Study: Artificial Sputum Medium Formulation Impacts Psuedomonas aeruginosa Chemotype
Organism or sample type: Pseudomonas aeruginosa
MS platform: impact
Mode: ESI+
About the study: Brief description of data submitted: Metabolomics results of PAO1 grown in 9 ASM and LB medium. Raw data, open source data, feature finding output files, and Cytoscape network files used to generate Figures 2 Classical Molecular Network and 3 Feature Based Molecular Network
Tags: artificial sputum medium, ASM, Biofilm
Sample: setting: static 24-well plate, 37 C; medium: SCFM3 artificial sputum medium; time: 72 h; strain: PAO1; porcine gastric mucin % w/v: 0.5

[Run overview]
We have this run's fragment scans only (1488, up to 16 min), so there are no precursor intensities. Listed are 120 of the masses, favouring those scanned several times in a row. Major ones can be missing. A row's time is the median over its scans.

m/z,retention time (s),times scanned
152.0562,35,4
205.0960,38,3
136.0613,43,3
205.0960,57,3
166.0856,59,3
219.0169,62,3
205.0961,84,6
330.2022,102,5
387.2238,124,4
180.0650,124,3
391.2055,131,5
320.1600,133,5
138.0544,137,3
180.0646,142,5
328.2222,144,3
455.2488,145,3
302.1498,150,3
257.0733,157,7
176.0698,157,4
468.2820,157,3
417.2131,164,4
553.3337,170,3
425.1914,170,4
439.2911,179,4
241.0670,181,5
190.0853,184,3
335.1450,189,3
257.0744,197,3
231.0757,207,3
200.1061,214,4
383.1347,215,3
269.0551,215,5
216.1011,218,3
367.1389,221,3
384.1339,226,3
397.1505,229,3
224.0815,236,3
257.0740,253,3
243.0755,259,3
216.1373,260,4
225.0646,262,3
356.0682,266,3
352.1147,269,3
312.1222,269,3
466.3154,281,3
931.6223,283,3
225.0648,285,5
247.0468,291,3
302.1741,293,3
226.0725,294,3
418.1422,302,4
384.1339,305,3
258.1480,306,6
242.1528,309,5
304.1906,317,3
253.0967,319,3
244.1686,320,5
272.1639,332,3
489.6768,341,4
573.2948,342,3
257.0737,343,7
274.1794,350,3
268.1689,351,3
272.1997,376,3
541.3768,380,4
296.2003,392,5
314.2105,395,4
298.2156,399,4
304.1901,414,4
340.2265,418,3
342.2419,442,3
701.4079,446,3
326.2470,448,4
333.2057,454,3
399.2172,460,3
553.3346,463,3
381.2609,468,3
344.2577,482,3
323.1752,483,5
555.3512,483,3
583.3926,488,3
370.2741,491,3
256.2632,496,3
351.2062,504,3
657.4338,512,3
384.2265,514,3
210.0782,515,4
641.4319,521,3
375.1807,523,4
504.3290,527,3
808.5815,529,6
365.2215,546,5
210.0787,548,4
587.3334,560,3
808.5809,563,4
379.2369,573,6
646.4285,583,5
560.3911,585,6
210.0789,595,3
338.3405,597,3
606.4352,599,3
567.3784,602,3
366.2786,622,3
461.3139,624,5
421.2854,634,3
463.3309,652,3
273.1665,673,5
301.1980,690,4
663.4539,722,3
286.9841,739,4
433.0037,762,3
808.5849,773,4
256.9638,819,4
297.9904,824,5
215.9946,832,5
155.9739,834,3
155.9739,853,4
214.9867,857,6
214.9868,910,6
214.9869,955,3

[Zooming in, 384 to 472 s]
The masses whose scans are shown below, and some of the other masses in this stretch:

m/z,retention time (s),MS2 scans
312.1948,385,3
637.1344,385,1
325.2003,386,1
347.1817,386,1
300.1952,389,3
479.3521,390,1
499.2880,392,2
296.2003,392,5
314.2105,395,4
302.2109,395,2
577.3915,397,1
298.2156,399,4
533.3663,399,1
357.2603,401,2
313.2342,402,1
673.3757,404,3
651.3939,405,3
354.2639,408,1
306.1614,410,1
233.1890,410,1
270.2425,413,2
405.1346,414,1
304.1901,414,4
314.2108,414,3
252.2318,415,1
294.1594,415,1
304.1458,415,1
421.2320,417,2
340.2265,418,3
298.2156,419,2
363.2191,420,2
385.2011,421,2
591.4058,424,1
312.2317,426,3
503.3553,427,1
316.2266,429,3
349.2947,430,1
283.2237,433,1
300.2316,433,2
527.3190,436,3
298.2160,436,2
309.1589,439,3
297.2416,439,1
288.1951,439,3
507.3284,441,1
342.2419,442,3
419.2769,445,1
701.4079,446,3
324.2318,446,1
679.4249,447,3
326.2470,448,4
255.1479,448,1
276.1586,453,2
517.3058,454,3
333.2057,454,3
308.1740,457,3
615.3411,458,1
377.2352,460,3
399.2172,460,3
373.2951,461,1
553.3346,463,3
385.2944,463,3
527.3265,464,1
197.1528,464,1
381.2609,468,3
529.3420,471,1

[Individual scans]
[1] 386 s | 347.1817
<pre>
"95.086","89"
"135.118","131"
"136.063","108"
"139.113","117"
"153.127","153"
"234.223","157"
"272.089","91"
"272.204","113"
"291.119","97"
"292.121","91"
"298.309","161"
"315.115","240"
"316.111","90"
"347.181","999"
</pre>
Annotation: Precursor loses C4H8 to 291.119. Small ions: 139.113 C9H15O+, 95.086 C7H11+.

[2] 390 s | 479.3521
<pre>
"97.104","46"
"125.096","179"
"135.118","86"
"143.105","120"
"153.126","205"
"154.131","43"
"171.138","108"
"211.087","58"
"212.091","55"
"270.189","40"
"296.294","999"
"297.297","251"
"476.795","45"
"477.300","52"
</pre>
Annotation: Ion formula probably C24H51N2O5S+. A better scan would help confirm this. Confidence 0.70.
Assigned peaks: 125.096: C8H13O+; 143.105: C8H15O2+; 153.126: C10H17O+; 171.138: C10H19O2+; 212.091: C10H14NO4+; 296.294: C19H38NO+
Ranked candidates: CCCCCCCCCCCCCCCC(=O)NCCC[N+](C)(C)CC(O)CS(=O)(=O)[O-] as [M+H]+ 0.25; CCCCCCCCCCCCCCCC(=O)NCCC[N+](C)(C)CCCOS(=O)(=O)O as [M]+ 0.03; not listed 0.72

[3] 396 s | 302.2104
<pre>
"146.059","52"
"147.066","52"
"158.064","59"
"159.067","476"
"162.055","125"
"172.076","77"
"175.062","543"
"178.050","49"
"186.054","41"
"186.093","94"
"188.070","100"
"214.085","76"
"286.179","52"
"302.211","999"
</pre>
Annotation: Likely formula C19H27NO2 ([M+H]+, ion C19H28NO2+). Confidence 0.98.
Assigned peaks: 146.059: C9H8NO+; 159.067: C10H9NO+•; 162.055: C9H8NO2+; 172.076: C11H10NO+; 175.062: C10H9NO2+•; 188.070: C11H10NO2+; 286.179: C18H24NO2+ (CH4 lost); 302.211: precursor
Ranked candidates for C19H27NO2 [M+H]+: CCCCCCCCCCc1cc(O)c2ccccc2[n+]1[O-] (in silico) 0.08; 3-decyl-4-hydroxy-1H-quinolin-2-one, CCCCCCCCCCc1c(O)c2ccccc2[nH]c1=O 0.04; not listed 0.88

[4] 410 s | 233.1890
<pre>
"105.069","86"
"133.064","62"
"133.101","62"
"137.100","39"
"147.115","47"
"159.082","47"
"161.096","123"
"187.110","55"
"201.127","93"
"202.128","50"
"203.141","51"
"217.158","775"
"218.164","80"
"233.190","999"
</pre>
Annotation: Likely formula C16H24O ([M+H]+, ion C16H25O+). Confidence 0.77.
Assigned peaks: 105.069: C8H9+; 133.064: C9H9O+; 133.101: C10H13+; 147.115: C11H15+ (C5H10O lost); 161.096: C11H13O+ (C5H12 lost); 203.141: C14H19O+ (C2H6 lost); 217.158: C15H21O+ (CH4 lost); 233.190: precursor
Ranked candidates for C16H24O [M+H]+: 1-(3,5-ditert-butylphenyl)ethanone, CC(=O)c1cc(C(C)(C)C)cc(C(C)(C)C)c1 0.10; not listed 0.90

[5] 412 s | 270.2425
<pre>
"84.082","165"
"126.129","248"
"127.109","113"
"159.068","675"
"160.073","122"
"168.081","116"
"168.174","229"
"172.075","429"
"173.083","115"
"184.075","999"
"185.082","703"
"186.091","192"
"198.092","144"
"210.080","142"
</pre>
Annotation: Small ions: 168.174 C11H22N+.

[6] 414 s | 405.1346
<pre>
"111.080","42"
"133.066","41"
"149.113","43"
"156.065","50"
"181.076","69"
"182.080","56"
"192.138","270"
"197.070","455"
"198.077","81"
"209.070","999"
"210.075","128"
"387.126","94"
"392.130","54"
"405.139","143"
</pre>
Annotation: Formula candidates: C21H23ClFN2O3+ 0.90. The first would be C21H22ClFN2O3 as [M+H]+. Under C21H23ClFN2O3+: assigned ions: 387.126 C21H21ClFN2O2+, 197.070 C12H9N2O+, 182.080 C9H12NO3+, 156.065 C7H10NO3+, 133.066 C6H10FO2+, 111.080 C7H11O+.

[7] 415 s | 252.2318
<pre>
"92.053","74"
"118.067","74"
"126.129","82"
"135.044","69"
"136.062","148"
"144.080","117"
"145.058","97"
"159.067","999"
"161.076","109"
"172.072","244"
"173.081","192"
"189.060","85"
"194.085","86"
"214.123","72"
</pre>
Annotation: Unassigned.

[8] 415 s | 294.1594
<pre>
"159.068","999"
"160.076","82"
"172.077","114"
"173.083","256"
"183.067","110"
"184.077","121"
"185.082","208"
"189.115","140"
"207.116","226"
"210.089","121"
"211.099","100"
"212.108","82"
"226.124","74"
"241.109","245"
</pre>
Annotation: Ion formula probably C18H20N3O+. Confidence 0.66.
Assigned peaks: 159.068: C10H9NO+•; 160.076: C10H10NO+; 172.077: C11H10NO+; 173.083: C11H11NO+•; 183.067: C12H9NO+•; 185.082: C12H11NO+•; 189.115: C12H15NO+•; 207.116: C16H15+ (C2H5N3O lost); 210.089: C14H12NO+ (C4H8N2 lost); 212.108: C14H14NO+ (C4H6N2 lost); 226.124: C15H16NO+ (C3H4N2 lost)

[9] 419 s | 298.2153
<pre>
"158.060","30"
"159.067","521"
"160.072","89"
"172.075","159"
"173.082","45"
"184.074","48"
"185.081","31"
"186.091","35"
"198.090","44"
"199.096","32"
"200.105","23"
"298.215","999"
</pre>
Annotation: Tentatively CCCCCCCCC=CCc1cc(=O)c2ccccc2[nH]1 or a related isomer (C20H27NO, [M+H]+). Confidence 0.52.
Assigned peaks: 158.060: C10H8NO+; 159.067: C10H9NO+•; 172.075: C11H10NO+; 186.091: C12H12NO+; 198.090: C13H12NO+; 200.105: C13H14NO+ (C7H14 lost); 298.215: precursor

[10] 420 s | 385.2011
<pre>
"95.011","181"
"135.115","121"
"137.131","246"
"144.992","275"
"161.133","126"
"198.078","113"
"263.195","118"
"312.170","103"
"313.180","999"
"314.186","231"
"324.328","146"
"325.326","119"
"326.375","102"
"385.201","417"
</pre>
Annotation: Ion formula probably C18H34NaO5S+. A better scan would help confirm this. Confidence 0.67.
Assigned peaks: 95.011: C5H3O2+; 137.131: C10H17+; 144.992: C3H6NaO3S+; 161.133: C12H17+; 385.201: precursor

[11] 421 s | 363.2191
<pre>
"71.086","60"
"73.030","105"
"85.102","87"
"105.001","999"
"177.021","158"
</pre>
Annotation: Ion formula probably C18H35O5S+. Another ion of the same compound would help confirm this. Confidence 0.65.
Assigned peaks: 71.086: C5H11+; 85.102: C6H13+; 105.001: C3H5O2S+; 177.021: C6H9O4S+

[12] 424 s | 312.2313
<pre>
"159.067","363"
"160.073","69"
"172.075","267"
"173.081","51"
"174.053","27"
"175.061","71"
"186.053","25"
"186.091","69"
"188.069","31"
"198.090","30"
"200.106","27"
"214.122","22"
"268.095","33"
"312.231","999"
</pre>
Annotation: Likely formula C21H29NO ([M+H]+, ion C21H30NO+). Confidence 0.75.
Assigned peaks: 159.067: C10H9NO+•; 172.075: C11H10NO+; 186.091: C12H12NO+; 198.090: C13H12NO+; 200.106: C13H14NO+; 214.122: C14H16NO+ (C7H14 lost); 312.231: precursor
Ranked candidates for C21H29NO [M+H]+: CCCCCCCCC=CCCc1cc(=O)c2ccccc2[nH]1 (in silico) 0.08; 2-(3'-(2'-hexylcyclopropyl)propyl)-4-hydroxyquinoline, CCCCCCC1CC1CCCc1cc(=O)c2ccccc2[nH]1 0.08; not listed 0.84

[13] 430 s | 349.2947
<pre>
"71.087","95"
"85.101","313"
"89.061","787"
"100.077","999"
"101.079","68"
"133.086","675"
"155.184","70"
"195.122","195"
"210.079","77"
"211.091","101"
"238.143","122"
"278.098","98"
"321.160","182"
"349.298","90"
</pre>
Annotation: Likely formula C19H40O5 ([M+H]+, ion C19H41O5+). A better scan would help confirm this. Confidence 0.73.
Assigned peaks: 85.101: C6H13+; 195.122: C8H19O5+; 349.298: precursor

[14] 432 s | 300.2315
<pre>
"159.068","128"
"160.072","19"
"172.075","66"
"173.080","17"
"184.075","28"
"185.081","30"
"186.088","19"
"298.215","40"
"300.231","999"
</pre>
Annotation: Tentatively 2-Undecyl-4(1H)-quinolinone, CCCCCCCCCCCc1cc(=O)c2ccccc2[nH]1 or a related isomer (C20H29NO, [M+H]+). Confidence 0.68.
Assigned peaks: 159.068: C10H9NO+•; 172.075: C11H10NO+; 300.231: precursor

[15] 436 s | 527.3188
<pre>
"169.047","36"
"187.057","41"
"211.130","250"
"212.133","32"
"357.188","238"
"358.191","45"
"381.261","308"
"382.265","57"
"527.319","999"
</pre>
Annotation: [M+Na]+ of C26H48O9; probably Rha-C10-C10, CCCCCCCC(CC(=O)O)OC(=O)CC(CCCCCCC)OC1OC(C)C(O)C(O)C1O or a near isomer. Confidence 0.81.
Assigned peaks: 169.047: C6H10NaO4+; 187.057: C6H12NaO5+; 211.130: C10H20NaO3+

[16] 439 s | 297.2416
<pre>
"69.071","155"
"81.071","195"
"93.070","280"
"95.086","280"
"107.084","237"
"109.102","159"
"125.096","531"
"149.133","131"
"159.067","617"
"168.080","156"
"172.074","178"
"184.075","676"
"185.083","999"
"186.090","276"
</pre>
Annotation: Small ions: 149.133 C11H17+, 109.102 C8H13+, 95.086 C7H11+, 93.070 C7H9+, 69.071 C5H9+.

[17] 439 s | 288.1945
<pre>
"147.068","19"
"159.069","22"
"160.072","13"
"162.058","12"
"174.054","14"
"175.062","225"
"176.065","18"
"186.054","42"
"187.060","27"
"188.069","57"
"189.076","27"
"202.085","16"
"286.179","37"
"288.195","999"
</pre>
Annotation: The ion is C18H26NO2+. A better scan would help confirm this. Confidence 0.98.
Assigned peaks: 174.054: C10H8NO2+; 175.062: C10H9NO2+•; 188.069: C11H10NO2+; 202.085: C12H12NO2+ (C6H14 lost); 288.195: precursor

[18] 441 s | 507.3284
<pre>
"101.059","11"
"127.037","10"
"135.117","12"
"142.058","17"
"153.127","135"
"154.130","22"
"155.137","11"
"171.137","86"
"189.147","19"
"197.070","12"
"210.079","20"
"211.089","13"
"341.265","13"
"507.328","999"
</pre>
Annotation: Small ions: 135.117 C10H15+.

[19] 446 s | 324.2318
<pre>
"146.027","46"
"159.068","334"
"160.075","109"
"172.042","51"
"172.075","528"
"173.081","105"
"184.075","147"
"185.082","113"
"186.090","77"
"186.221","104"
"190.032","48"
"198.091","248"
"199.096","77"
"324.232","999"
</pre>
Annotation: Ion formula probably C22H30NO+. Confidence 0.67.
Assigned peaks: 159.068: C10H9NO+•; 160.075: C10H10NO+; 172.075: C11H10NO+; 184.075: C12H10NO+; 185.082: C12H11NO+•; 186.090: C12H12NO+; 198.091: C13H12NO+; 324.232: precursor

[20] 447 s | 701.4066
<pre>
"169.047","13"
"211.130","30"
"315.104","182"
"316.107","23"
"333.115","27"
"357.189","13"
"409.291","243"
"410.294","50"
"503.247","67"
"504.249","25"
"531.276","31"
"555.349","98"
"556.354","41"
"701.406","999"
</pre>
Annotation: Tentatively CCCCCCCCCC(CC(=O)O)OC(=O)CC(CCCCCCC)OC1OC(C)C(O)C(O)C1OC1OC(C)C(O)C(O)C1O or a related isomer (C34H62O13, [M+Na]+). Confidence 0.52.
Assigned peaks: 169.047: C6H10NaO4+; 211.130: C10H20NaO3+; 555.349: C28H52NaO9+; 701.406: precursor
Ranked candidates for C34H62O13 [M+Na]+: CCCCCCCCCC(CC(=O)O)OC(=O)CC(CCCCCCC)OC1OC(C)C(O)C(O)C1OC1OC(C)C(O)C(O)C1O 0.38; not listed 0.62

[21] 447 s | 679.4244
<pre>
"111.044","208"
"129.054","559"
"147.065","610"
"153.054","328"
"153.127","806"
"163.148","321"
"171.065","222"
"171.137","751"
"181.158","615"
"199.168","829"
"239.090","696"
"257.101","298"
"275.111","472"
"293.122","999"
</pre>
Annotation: Elutes with scan 20, and the two masses fit one molecule, C34H62O13, as [M+Na]+ there and [M+H]+ here. From this scan alone: Tentatively CCCCCCCCCC(CC(=O)OC(CCCCCCC)CC(=O)O)OC1OC(C)C(O)C(O)C1OC1OC(C)C(O)C(O)C1O or a related isomer (C34H62O13, [M+H]+). Confidence 0.52.
Assigned peaks: 111.044: C6H7O2+; 129.054: C6H9O3+; 147.065: C6H11O4+; 153.054: C8H9O3+; 153.127: C10H17O+; 163.148: C12H19+; 171.065: C8H11O4+; 171.137: C10H19O2+; 181.158: C12H21O+; 199.168: C12H23O2+; 239.090: C12H15O5+; 257.101: C12H17O6+; 275.111: C12H19O7+; 293.122: C12H21O8+
Ranked candidates for C34H62O13 [M+H]+: CCCCCCCCCC(CC(=O)OC(CCCCCCC)CC(=O)O)OC1OC(C)C(O)C(O)C1OC1OC(C)C(O)C(O)C1O 0.18; CCCCCCCCCC(CC(=O)O)OC(=O)CC(CCCCCCC)OC1OC(C)C(O)C(O)C1OC1OC(C)C(O)C(O)C1O 0.14; not listed 0.68

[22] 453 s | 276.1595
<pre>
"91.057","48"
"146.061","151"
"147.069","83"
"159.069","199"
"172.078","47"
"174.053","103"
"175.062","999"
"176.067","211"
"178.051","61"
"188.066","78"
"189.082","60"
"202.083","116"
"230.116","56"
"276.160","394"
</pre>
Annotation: Likely formula C16H21NO3 ([M+H]+, ion C16H22NO3+). Confidence 0.70.
Assigned peaks: 146.061: C9H8NO+; 175.062: C10H9NO2+•; 178.051: C9H8NO3+ (C7H14 lost); 230.116: C14H16NO2+ (C2H6O lost); 276.160: precursor

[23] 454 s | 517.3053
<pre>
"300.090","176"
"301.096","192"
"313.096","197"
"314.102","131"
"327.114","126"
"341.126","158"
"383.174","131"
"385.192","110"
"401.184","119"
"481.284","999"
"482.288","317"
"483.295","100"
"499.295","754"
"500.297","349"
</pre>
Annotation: Precursor loses H2O to 499.295, 2 H2O to 481.284.

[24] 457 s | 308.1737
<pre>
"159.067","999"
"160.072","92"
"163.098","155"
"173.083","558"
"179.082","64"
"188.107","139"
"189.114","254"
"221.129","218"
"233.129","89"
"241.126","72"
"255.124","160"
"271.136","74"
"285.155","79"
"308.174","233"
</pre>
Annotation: Likely formula C19H21N3O ([M+H]+, ion C19H22N3O+). A better scan would help confirm this. Confidence 0.73.
Assigned peaks: 159.067: C10H9NO+•; 163.098: C10H13NO+•; 173.083: C11H11NO+•; 188.107: C12H14NO+; 189.114: C12H15NO+•; 308.174: precursor

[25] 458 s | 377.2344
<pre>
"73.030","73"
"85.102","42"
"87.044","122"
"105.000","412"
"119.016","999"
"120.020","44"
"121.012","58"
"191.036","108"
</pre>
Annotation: Likely formula C19H36O5S ([M+H]+, ion C19H37O5S+). Confidence 0.90.
Assigned peaks: 85.102: C6H13+; 87.044: C4H7O2+; 105.000: C3H5O2S+; 119.016: C4H7O2S+; 121.012: C3H5O5+; 191.036: C7H11O4S+

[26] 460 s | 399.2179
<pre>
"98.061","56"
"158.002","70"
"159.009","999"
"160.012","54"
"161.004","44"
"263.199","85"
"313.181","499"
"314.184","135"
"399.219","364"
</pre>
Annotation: Appears at about the same time as scan 25, and the two masses fit one molecule, C19H36O5S, as [M+H]+ there and [M+Na]+ here. So this ion is probably C19H36NaO5S+.
Assigned peaks: 159.009: C4H8NaO3S+; 399.219: precursor

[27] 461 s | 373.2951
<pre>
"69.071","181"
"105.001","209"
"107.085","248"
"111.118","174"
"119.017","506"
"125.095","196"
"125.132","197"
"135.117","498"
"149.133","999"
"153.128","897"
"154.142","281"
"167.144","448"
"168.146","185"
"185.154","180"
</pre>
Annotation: Ion formula probably C21H41O5+. Confidence 0.55.
Assigned peaks: 107.085: C8H11+; 125.095: C8H13O+; 125.132: C9H17+; 135.117: C10H15+; 149.133: C11H17+; 153.128: C10H17O+; 185.154: C11H21O2+

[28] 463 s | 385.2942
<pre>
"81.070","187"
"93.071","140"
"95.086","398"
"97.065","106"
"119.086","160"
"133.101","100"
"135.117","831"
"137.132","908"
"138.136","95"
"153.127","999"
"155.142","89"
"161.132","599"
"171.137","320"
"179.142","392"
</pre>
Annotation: Ion formula probably C22H41O5+. Confidence 0.72.
Assigned peaks: 81.070: C6H9+; 93.071: C7H9+; 95.086: C7H11+; 97.065: C6H9O+; 119.086: C9H11+; 133.101: C10H13+; 135.117: C10H15+; 137.132: C10H17+; 153.127: C10H17O+; 155.142: C10H19O+; 161.132: C12H17+; 171.137: C10H19O2+; 179.142: C12H19O+

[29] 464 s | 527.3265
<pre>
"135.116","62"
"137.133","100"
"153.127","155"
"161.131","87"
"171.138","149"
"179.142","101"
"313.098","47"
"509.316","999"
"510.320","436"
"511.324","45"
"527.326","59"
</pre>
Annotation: Formula candidates: C34H43N2O3+ 0.35. Precursor loses H2O to 509.316. Small ions: 137.133 C10H17+, 135.116 C10H15+.

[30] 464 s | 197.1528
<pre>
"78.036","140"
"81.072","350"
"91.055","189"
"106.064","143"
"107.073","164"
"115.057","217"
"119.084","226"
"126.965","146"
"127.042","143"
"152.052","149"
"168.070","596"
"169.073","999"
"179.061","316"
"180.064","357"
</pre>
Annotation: Ion formula probably C12H21O2+. The call may need more than this one scan. Some main peaks are unassigned, so the spectrum may be mixed.

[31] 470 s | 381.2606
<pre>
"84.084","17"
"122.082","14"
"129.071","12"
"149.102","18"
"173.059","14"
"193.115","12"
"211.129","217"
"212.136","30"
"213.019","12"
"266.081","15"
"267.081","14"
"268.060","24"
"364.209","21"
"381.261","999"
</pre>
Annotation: Ion formula probably C20H38NaO5+. A better scan would help confirm this. Confidence 0.81.
Assigned peaks: 129.071: C10H9+; 211.129: C10H20NaO3+; 381.261: precursor

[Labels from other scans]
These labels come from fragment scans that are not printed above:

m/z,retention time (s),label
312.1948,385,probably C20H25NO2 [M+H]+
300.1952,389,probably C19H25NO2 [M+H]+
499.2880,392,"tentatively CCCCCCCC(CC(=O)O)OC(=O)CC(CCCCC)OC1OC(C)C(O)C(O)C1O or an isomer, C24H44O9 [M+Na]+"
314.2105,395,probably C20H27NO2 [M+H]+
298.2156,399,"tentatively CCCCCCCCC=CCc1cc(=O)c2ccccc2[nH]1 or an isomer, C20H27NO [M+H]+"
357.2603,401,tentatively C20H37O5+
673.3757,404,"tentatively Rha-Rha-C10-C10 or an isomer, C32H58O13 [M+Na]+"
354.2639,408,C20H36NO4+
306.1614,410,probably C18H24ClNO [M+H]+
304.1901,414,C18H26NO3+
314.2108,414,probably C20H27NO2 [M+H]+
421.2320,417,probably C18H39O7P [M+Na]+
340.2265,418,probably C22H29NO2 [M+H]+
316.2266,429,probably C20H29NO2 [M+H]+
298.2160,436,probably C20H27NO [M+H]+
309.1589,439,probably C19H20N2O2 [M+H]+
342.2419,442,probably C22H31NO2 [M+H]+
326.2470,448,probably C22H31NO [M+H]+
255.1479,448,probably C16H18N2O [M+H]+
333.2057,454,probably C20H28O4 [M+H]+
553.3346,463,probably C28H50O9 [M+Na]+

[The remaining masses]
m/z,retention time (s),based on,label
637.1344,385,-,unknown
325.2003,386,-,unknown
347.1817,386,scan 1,unknown
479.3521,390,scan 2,tentatively C24H51N2O5S+
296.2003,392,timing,probably [M+H-H2O]+ of the molecule that gives 314.2105 (C20H27NO2)
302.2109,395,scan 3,probably C19H27NO2 [M+H]+
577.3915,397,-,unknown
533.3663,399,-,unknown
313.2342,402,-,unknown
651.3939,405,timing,probably [M+H]+ of the molecule that gives 673.3757 (tentatively Rha-Rha-C10-C10 or an isomer)
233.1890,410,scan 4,probably C16H24O [M+H]+
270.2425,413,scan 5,unknown
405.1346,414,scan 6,unknown
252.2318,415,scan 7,unknown
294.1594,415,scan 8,tentatively C18H20N3O+
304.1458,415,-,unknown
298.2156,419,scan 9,"tentatively CCCCCCCCC=CCc1cc(=O)c2ccccc2[nH]1 or an isomer, C20H27NO [M+H]+"
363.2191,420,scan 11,tentatively C18H35O5S+
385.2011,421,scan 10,tentatively C18H34NaO5S+
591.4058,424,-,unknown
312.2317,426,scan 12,probably C21H29NO [M+H]+
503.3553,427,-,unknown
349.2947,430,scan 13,probably C19H40O5 [M+H]+
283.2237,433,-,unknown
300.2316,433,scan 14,"tentatively 2-Undecyl-4(1H)-quinolinone or an isomer, C20H29NO [M+H]+"
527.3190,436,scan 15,"likely Rha-C10-C10 or an isomer, C26H48O9 [M+Na]+"
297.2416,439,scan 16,unknown
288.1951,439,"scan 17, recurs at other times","probably C18H26NO2+ (perhaps background, or a peak's tail)"
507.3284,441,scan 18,unknown
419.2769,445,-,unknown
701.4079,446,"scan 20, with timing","tentatively CCCCCCCCCC(CC(=O)O)OC(=O)CC(CCCCCCC)OC1OC(C)C(O)C(O)C1OC1OC(C)C(O)C(O)C1O or an isomer, C34H62O13 [M+Na]+, though it may just be [M+Na]+ of the molecule that gives 679.4249 (C34H62O13)"
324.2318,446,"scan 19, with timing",probably [M+H-H2O]+ of the molecule that gives 342.2419 (C22H31NO2)
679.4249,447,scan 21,"tentatively CCCCCCCCCC(CC(=O)OC(CCCCCCC)CC(=O)O)OC1OC(C)C(O)C(O)C1OC1OC(C)C(O)C(O)C1O or an isomer, C34H62O13 [M+H]+"
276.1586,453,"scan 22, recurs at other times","probably C16H21NO3 [M+H]+ (perhaps background, or a peak's tail)"
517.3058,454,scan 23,unknown
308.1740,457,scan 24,probably C19H21N3O [M+H]+
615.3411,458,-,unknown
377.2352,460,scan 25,probably C19H36O5S [M+H]+
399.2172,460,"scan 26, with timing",probably [M+Na]+ of the molecule that gives 377.2352 (C19H36O5S)
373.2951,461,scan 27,tentatively C21H41O5+
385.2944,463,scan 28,tentatively C22H41O5+
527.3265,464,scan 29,unknown
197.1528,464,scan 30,tentatively C12H21O2+ (the spectrum may be mixed)
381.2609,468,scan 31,tentatively C20H38NaO5+
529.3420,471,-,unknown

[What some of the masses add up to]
- At 395 s, 2 masses probably come from one molecule, C20H27NO2: 314.2105 [M+H]+ and 296.2003 [M+H-H2O]+.
- At 404 s, 2 masses probably come from one molecule, tentatively Rha-Rha-C10-C10 or an isomer (C32H58O13): 673.3757 [M+Na]+ and 651.3939 [M+H]+.
- At 442 s, 2 masses probably come from one molecule, C22H31NO2: 342.2419 [M+H]+ and 324.2318 [M+H-H2O]+.
- At 460 s, 2 masses probably come from one molecule, C19H36O5S: 377.2352 [M+H]+ and 399.2172 [M+Na]+.